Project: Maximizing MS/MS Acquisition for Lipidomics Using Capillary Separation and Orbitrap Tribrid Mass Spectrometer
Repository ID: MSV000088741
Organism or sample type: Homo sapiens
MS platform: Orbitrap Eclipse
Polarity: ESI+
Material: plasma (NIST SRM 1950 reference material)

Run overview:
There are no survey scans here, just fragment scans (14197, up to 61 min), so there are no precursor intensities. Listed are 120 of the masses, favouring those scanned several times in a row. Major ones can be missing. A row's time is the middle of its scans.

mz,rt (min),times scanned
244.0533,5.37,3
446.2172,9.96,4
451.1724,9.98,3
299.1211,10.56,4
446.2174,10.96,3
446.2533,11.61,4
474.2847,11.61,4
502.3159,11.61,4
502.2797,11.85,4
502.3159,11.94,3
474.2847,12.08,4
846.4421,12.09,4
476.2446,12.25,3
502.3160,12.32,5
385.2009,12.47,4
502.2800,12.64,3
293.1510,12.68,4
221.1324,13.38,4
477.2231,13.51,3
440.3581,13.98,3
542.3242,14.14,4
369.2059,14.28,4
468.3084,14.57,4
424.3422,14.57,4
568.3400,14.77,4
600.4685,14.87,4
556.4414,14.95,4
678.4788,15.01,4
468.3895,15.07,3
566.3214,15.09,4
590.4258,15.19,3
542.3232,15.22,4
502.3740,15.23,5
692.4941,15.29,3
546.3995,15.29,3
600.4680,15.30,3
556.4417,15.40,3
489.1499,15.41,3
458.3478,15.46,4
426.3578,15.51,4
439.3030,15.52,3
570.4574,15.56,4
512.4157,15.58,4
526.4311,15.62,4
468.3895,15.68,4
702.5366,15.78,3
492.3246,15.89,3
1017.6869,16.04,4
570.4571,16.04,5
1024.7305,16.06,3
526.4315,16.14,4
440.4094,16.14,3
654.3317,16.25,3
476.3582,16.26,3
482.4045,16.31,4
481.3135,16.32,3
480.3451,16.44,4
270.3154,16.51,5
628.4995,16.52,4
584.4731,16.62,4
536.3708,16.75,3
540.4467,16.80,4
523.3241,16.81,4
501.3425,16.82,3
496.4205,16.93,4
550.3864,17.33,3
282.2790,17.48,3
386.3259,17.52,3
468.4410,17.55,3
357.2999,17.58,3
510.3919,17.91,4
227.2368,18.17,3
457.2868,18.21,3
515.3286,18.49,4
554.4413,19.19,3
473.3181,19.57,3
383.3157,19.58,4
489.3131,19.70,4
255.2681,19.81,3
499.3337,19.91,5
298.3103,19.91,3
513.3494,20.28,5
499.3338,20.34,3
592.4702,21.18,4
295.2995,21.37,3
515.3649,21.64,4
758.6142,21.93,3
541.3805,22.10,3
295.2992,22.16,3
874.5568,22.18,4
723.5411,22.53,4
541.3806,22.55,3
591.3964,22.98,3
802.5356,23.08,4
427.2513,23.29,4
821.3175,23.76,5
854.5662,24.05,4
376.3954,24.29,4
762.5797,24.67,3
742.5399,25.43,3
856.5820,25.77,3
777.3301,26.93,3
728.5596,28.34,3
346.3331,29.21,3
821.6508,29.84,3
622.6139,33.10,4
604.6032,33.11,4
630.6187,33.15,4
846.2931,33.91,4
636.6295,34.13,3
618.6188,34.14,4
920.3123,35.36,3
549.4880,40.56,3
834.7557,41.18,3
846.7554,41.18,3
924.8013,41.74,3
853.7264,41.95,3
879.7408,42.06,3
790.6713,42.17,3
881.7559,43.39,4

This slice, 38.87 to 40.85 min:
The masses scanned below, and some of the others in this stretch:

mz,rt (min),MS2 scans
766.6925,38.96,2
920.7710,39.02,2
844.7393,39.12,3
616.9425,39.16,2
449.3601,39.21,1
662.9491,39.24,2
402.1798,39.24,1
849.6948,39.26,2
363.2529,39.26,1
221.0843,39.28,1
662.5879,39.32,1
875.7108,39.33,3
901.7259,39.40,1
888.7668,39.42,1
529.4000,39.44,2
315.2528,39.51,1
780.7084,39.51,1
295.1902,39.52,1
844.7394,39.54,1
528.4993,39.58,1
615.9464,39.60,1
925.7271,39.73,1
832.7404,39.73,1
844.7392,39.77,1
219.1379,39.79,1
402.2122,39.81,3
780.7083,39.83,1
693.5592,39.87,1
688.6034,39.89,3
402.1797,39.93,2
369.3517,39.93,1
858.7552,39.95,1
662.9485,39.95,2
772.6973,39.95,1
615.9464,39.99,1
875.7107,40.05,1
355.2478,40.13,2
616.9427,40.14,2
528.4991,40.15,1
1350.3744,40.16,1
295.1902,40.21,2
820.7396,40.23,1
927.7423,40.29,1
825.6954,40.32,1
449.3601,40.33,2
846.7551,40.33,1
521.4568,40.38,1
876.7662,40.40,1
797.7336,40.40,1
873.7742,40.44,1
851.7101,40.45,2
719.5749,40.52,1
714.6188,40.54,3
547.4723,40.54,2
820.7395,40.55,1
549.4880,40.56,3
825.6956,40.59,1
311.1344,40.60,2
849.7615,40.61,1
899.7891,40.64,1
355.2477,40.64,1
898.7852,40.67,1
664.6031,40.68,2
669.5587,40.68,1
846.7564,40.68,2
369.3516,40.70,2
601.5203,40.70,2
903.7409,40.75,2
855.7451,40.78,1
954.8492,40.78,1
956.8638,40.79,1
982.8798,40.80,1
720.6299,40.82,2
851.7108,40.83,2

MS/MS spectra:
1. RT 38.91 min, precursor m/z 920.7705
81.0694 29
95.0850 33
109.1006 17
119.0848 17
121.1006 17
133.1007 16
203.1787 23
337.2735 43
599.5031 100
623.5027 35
[M+NH4]+ of TG 56:8, C59H98O6 (rule-based lipid annotation).
Peak assignments:
  m/z 81.0694 C6H9+
  m/z 95.0850 C7H11+
  m/z 109.1006 C8H13+
  m/z 119.0848 C9H11+
  m/z 121.1006 C9H13+
  m/z 133.1007 C10H13+
  m/z 203.1787 C15H23+
  m/z 337.2735 C21H37O3+
  m/z 599.5031 C39H67O4+
  m/z 623.5027 C41H67O4+

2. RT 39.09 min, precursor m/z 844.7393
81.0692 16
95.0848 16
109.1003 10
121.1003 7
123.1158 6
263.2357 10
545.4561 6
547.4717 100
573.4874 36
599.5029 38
[M+NH4]+ of TG 50:4, C53H94O6 (rule-based lipid annotation).
Peak assignments:
  m/z 81.0692 C6H9+
  m/z 95.0848 C7H11+
  m/z 109.1003 C8H13+
  m/z 121.1003 C9H13+
  m/z 123.1158 C9H15+
  m/z 263.2357 C18H31O+
  m/z 545.4561 C35H61O4+
  m/z 547.4717 C35H63O4+
  m/z 573.4874 C37H65O4+
  m/z 599.5029 C39H67O4+

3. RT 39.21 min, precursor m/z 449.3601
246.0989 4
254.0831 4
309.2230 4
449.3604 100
Ion formula C26H50NaO4+; adduct and structure open. This ion alone may not settle the call.

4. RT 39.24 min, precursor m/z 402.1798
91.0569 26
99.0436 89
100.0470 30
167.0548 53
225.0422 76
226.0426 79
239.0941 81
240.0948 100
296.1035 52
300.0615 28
By mass alone: 99.0436 C5H7O2+.

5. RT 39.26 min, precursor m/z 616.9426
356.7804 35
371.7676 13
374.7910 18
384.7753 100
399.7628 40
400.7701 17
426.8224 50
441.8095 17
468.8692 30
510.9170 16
Reads as inorganic or metal-containing ion. Estimated probability 0.80.

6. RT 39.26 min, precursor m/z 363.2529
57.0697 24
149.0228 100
C22H35O4+; most likely C22H34O4 as [M+H]+. No structure assigned. Estimated probability 0.77.
Peak assignments:
  m/z 57.0697 C4H9+
  m/z 149.0228 C8H5O3+

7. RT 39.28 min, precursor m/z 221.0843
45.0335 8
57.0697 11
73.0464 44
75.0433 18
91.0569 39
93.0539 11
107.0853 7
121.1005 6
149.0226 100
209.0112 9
By mass alone: 107.0853 C8H11+, 93.0539 C3H9O3+, 75.0433 C3H7O2+, 57.0697 C4H9+, 45.0335 C2H5O+.

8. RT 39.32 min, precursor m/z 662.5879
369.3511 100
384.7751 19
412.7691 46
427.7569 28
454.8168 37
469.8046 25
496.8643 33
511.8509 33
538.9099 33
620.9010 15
Level 3: CE 18:4 | C45H72O2 | [M+NH4]+.
Peak assignments:
  m/z 369.3511 C27H45+

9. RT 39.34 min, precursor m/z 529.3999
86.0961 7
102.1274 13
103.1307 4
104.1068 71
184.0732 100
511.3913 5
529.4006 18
By mass alone: 104.1068 C5H14NO+, 102.1274 C6H16N+, 86.0961 C5H12N+. Commonly read as 104.1068 (choline), though other structures fit.

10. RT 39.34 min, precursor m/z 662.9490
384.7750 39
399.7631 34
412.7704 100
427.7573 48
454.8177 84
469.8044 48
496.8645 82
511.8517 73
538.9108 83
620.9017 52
Reads as inorganic or metal-containing ion. Estimated probability 0.80.

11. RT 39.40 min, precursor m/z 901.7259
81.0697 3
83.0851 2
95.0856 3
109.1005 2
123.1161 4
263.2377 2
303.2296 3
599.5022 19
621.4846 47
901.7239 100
Tentative composition C57H98NaO6+.
Peak assignments:
  m/z 81.0697 C6H9+
  m/z 83.0851 C6H11+
  m/z 95.0856 C7H11+
  m/z 109.1005 C8H13+
  m/z 123.1161 C9H15+
  m/z 303.2296 C18H32NaO2+
  m/z 599.5022 C39H67O4+
  m/z 901.7239 C57H98NaO6+ (precursor)

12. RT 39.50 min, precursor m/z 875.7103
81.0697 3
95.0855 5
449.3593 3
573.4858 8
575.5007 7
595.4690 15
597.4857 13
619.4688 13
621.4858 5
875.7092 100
Tentative composition C55H96NaO6+.
Peak assignments:
  m/z 81.0697 C6H9+
  m/z 95.0855 C7H11+
  m/z 449.3593 C26H50NaO4+
  m/z 619.4688 C39H64NaO4+
  m/z 875.7092 C55H96NaO6+ (precursor)

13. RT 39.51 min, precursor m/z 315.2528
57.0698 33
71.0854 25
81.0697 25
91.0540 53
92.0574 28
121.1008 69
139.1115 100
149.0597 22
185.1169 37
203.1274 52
Tentatively Dibutyl sebacate, CCCCOC(=O)CCCCCCCCC(=O)OCCCC or a related isomer (C18H34O4, [M+H]+). Estimated probability 0.60.
Peak assignments:
  m/z 57.0698 C4H9+
  m/z 71.0854 C5H11+
  m/z 81.0697 C6H9+
  m/z 91.0540 C7H7+
  m/z 121.1008 C9H13+
  m/z 139.1115 C9H15O+
  m/z 185.1169 C10H17O3+
  m/z 203.1274 C10H19O4+
Possible structures for C18H34O4 [M+H]+ (probability):
  Dibutyl sebacate, CCCCOC(=O)CCCCCCCCC(=O)OCCCC: 9%
  10-octoxy-10-oxodecanoic acid, CCCCCCCCOC(=O)CCCCCCCCC(=O)O: 5%
  10-(2-ethylhexoxy)-10-oxodecanoic acid, CCCCC(CC)COC(=O)CCCCCCCCC(=O)O: 4%
  not listed: 82%

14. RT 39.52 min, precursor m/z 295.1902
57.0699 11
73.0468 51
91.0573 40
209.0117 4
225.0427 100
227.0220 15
Reads as siloxane background ion. Estimated probability 0.95.

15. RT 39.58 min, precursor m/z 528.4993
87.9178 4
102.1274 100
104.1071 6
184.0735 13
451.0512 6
Ranked ion formulas (unconfirmed): C32H66NO4+, score 0.55. By mass alone: 104.1071 C5H14NO+, 102.1274 C6H16N+.

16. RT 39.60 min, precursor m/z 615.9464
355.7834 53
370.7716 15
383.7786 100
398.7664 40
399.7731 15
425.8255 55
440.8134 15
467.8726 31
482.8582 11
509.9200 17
Reads as inorganic or metal-containing ion. Estimated probability 0.80.

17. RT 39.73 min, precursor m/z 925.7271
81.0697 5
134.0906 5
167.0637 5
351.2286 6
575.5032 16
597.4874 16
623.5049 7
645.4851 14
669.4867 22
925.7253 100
Ion formula C59H98NaO6+; adduct and structure open. Estimated probability 0.95.
Peak assignments:
  m/z 81.0697 C6H9+
  m/z 351.2286 C22H32NaO2+
  m/z 575.5032 C37H67O4+
  m/z 597.4874 C39H65O4+
  m/z 925.7253 C59H98NaO6+ (precursor)

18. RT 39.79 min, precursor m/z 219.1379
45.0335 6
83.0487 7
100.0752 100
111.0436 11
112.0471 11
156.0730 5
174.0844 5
By mass alone: 111.0436 C6H7O2+, 83.0487 C5H7O+, 45.0335 C2H5O+.

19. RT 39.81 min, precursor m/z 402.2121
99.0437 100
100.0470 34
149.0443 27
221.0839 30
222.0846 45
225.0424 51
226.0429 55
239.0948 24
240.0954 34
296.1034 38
Reads as siloxane background ion. This scan alone may not settle the call. Estimated probability 0.93.

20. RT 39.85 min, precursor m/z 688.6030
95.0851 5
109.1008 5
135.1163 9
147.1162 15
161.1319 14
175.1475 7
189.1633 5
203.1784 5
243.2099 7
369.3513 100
Lipid: CE 20:5 (C47H74O2, [M+NH4]+).
Peak assignments:
  m/z 95.0851 C7H11+
  m/z 109.1008 C8H13+
  m/z 135.1163 C10H15+
  m/z 147.1162 C11H15+
  m/z 161.1319 C12H17+
  m/z 175.1475 C13H19+
  m/z 189.1633 C14H21+
  m/z 203.1784 C15H23+
  m/z 243.2099 C18H27+
  m/z 369.3513 C27H45+

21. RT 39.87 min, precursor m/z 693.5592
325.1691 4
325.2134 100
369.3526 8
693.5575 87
Elutes with scan 20, and together they fit one molecule, C47H74O2, as [M+NH4]+ there and [M+Na]+ here. Tentatively the lipid CE 20:5 (C47H74O2, [M+Na]+). This scan alone may not settle the call. Estimated probability 0.65.
Peak assignments:
  m/z 325.2134 C20H30NaO2+
  m/z 693.5575 C47H74NaO2+ (precursor)

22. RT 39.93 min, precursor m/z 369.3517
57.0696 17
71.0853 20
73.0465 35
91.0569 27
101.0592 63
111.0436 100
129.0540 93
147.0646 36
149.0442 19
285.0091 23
By mass alone: 149.0442 C5H9O5+, 129.0540 C6H9O3+, 111.0436 C6H7O2+, 101.0592 C5H9O2+, 71.0853 C5H11+, 57.0696 C4H9+.

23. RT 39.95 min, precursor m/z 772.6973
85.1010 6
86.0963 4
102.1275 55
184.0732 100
By mass alone: 102.1275 C6H16N+, 85.1010 C6H13+.

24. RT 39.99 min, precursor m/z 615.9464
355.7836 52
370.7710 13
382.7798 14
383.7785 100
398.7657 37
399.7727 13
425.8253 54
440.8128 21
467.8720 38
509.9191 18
Reads as inorganic or metal-containing ion. Estimated probability 0.80.

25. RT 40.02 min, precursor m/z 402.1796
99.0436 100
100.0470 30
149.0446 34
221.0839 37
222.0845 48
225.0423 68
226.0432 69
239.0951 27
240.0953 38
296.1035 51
By mass alone: 99.0436 C5H7O2+.

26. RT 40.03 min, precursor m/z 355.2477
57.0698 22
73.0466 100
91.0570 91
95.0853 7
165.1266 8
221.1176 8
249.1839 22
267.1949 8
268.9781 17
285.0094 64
Reads as siloxane background ion. Estimated probability 0.95.

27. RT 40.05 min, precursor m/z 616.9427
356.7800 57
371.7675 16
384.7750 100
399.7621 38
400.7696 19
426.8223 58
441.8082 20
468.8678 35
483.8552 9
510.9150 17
Reads as inorganic or metal-containing ion. Estimated probability 0.80.

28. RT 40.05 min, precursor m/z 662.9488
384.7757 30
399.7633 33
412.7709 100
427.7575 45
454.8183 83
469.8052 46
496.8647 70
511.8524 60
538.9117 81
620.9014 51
Reads as inorganic or metal-containing ion. Estimated probability 0.80.

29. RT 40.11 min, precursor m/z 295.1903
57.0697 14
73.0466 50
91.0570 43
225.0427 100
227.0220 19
Reads as siloxane background ion. Estimated probability 0.95.

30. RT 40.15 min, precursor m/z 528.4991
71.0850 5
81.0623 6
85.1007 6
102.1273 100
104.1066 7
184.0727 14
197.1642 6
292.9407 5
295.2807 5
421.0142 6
Tentative composition C32H66NO4+. The call may need more than this one scan. Estimated probability 0.61.
Peak assignments:
  m/z 71.0850 C5H11+
  m/z 85.1007 C6H13+

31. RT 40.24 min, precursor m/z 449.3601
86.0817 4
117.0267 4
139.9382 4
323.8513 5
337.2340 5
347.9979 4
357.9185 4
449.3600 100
Ion formula C26H50NaO4+; adduct and structure open. This ion alone may not settle the call.

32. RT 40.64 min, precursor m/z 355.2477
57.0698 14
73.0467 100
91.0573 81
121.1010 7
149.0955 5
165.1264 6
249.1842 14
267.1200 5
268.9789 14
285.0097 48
Reads as siloxane background ion. Estimated probability 0.95.

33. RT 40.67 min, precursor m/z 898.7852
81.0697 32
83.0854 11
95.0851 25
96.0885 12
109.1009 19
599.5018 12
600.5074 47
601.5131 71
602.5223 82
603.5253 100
Ion formula C57H104NO6+; adduct and structure open.

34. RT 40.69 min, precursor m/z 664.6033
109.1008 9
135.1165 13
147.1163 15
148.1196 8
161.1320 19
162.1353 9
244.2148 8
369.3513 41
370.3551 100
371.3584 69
Ion formula C45H78NO2+; adduct and structure open. Much of the strong signal is not assigned to this ion.

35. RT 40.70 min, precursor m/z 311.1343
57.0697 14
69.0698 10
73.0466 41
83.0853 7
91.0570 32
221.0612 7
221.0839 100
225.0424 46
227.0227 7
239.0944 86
Reads as siloxane background ion. Estimated probability 0.95.

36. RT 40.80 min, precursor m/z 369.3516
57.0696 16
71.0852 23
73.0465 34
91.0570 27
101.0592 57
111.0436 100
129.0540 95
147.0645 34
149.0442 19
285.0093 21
By mass alone: 149.0442 C5H9O5+, 129.0540 C6H9O3+, 111.0436 C6H7O2+, 101.0592 C5H9O2+, 71.0852 C5H11+, 57.0696 C4H9+.

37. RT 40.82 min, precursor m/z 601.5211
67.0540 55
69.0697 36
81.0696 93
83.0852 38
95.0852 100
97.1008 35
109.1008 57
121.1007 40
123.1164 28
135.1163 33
C39H69O4+; most likely C39H70O5 as [M+H-H2O]+. No structure assigned. Estimated probability 0.87.
Peak assignments:
  m/z 67.0540 C5H7+
  m/z 69.0697 C5H9+
  m/z 81.0696 C6H9+
  m/z 83.0852 C6H11+
  m/z 95.0852 C7H11+
  m/z 97.1008 C7H13+
  m/z 109.1008 C8H13+
  m/z 121.1007 C9H13+
  m/z 123.1164 C9H15+
  m/z 135.1163 C10H15+

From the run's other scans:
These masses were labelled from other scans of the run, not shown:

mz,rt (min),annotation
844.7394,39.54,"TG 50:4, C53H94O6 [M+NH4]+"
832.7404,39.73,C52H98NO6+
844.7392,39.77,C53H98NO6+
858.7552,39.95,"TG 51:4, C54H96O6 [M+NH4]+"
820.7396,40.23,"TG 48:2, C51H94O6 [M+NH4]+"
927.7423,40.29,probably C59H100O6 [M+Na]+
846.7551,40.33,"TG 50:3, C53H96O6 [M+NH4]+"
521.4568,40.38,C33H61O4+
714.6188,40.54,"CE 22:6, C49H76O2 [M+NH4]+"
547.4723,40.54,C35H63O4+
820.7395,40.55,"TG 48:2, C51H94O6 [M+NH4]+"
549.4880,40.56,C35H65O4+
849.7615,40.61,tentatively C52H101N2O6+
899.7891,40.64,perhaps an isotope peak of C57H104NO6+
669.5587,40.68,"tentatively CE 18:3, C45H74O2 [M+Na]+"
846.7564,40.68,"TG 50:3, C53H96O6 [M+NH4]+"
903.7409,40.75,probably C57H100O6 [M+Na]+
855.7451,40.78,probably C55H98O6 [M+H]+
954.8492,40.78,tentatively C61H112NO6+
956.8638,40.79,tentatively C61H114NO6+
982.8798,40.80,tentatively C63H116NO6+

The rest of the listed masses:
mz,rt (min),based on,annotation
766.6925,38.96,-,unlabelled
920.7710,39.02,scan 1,"TG 56:8, C59H98O6 [M+NH4]+"
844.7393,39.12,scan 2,"TG 50:4, C53H94O6 [M+NH4]+"
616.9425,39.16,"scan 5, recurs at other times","probably an inorganic or metal-containing ion (perhaps background, or a peak's tail)"
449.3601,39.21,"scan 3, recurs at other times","probably C26H50NaO4+ (perhaps background, or a peak's tail)"
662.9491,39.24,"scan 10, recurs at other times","probably an inorganic or metal-containing ion (perhaps background, or a peak's tail)"
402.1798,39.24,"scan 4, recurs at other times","unlabelled (perhaps background, or a peak's tail)"
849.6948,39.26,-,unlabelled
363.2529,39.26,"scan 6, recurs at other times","probably C22H34O4 [M+H]+ (perhaps background, or a peak's tail)"
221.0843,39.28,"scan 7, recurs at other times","unlabelled (perhaps background, or a peak's tail)"
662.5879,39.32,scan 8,"CE 18:4, C45H72O2 [M+NH4]+"
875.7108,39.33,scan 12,tentatively C55H96NaO6+
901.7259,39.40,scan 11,tentatively C57H98NaO6+
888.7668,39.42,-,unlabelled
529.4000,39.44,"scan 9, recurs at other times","unlabelled (perhaps background, or a peak's tail)"
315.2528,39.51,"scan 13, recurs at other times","tentatively Dibutyl sebacate or an isomer, C18H34O4 [M+H]+, usually a lab contaminant (perhaps background, or a peak's tail)"
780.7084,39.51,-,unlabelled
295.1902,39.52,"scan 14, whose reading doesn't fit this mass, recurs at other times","unlabelled (perhaps background, or a peak's tail)"
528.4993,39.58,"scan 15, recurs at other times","unlabelled (perhaps background, or a peak's tail)"
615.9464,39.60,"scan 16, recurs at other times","probably an inorganic or metal-containing ion (perhaps background, or a peak's tail)"
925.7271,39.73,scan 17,C59H98NaO6+
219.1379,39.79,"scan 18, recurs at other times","unlabelled (perhaps background, or a peak's tail)"
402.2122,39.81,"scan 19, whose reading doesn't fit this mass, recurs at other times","unlabelled (perhaps background, or a peak's tail)"
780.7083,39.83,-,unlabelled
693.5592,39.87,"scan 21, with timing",probably [M+Na]+ of the molecule that gives 688.6034 (CE 20:5)
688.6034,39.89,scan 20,"CE 20:5, C47H74O2 [M+NH4]+"
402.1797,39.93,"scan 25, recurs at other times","unlabelled (perhaps background, or a peak's tail)"
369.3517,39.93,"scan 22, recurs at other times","unlabelled (perhaps background, or a peak's tail)"
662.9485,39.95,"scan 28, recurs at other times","probably an inorganic or metal-containing ion (perhaps background, or a peak's tail)"
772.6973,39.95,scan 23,unlabelled
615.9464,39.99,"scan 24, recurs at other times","probably an inorganic or metal-containing ion (perhaps background, or a peak's tail)"
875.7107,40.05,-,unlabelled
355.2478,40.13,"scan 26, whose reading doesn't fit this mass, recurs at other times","unlabelled (perhaps background, or a peak's tail)"
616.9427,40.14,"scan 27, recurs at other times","probably an inorganic or metal-containing ion (perhaps background, or a peak's tail)"
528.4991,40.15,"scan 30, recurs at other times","tentatively C32H66NO4+ (perhaps background, or a peak's tail)"
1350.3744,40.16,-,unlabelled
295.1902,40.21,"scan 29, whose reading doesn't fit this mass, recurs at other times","unlabelled (perhaps background, or a peak's tail)"
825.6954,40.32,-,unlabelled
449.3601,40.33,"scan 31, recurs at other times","probably C26H50NaO4+ (perhaps background, or a peak's tail)"
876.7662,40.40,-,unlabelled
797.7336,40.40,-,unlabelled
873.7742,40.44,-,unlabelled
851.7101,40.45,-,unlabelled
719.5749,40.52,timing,probably [M+Na]+ of the molecule that gives 714.6188 (CE 22:6)
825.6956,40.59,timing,probably [M+Na]+ of the molecule that gives 820.7395 (TG 48:2)
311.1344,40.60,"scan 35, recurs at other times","probably a siloxane background ion (perhaps background, or a peak's tail)"
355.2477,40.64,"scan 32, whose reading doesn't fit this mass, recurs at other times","unlabelled (perhaps background, or a peak's tail)"
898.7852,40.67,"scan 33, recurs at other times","probably C57H104NO6+ (perhaps background, or a peak's tail)"
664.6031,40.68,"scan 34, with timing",probably [M+NH4]+ of the molecule that gives 669.5587 (tentatively CE 18:3)
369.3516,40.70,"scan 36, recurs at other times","unlabelled (perhaps background, or a peak's tail)"
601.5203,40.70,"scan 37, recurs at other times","probably C39H70O5 [M+H-H2O]+ (perhaps background, or a peak's tail)"
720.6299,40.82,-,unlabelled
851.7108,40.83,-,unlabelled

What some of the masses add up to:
- At 39.89 min, 2 masses probably come from one molecule, CE 20:5 (C47H74O2): 688.6034 [M+NH4]+ and 693.5592 [M+Na]+.
- At 40.54 min, 2 masses probably come from one molecule, CE 22:6 (C49H76O2): 714.6188 [M+NH4]+ and 719.5749 [M+Na]+.
- At 40.55 min, 2 masses probably come from one molecule, TG 48:2 (C51H94O6): 820.7395 [M+NH4]+ and 825.6956 [M+Na]+.
- At 40.68 min, 2 masses probably come from one molecule, tentatively CE 18:3 (C45H74O2): 669.5587 [M+Na]+ and 664.6031 [M+NH4]+.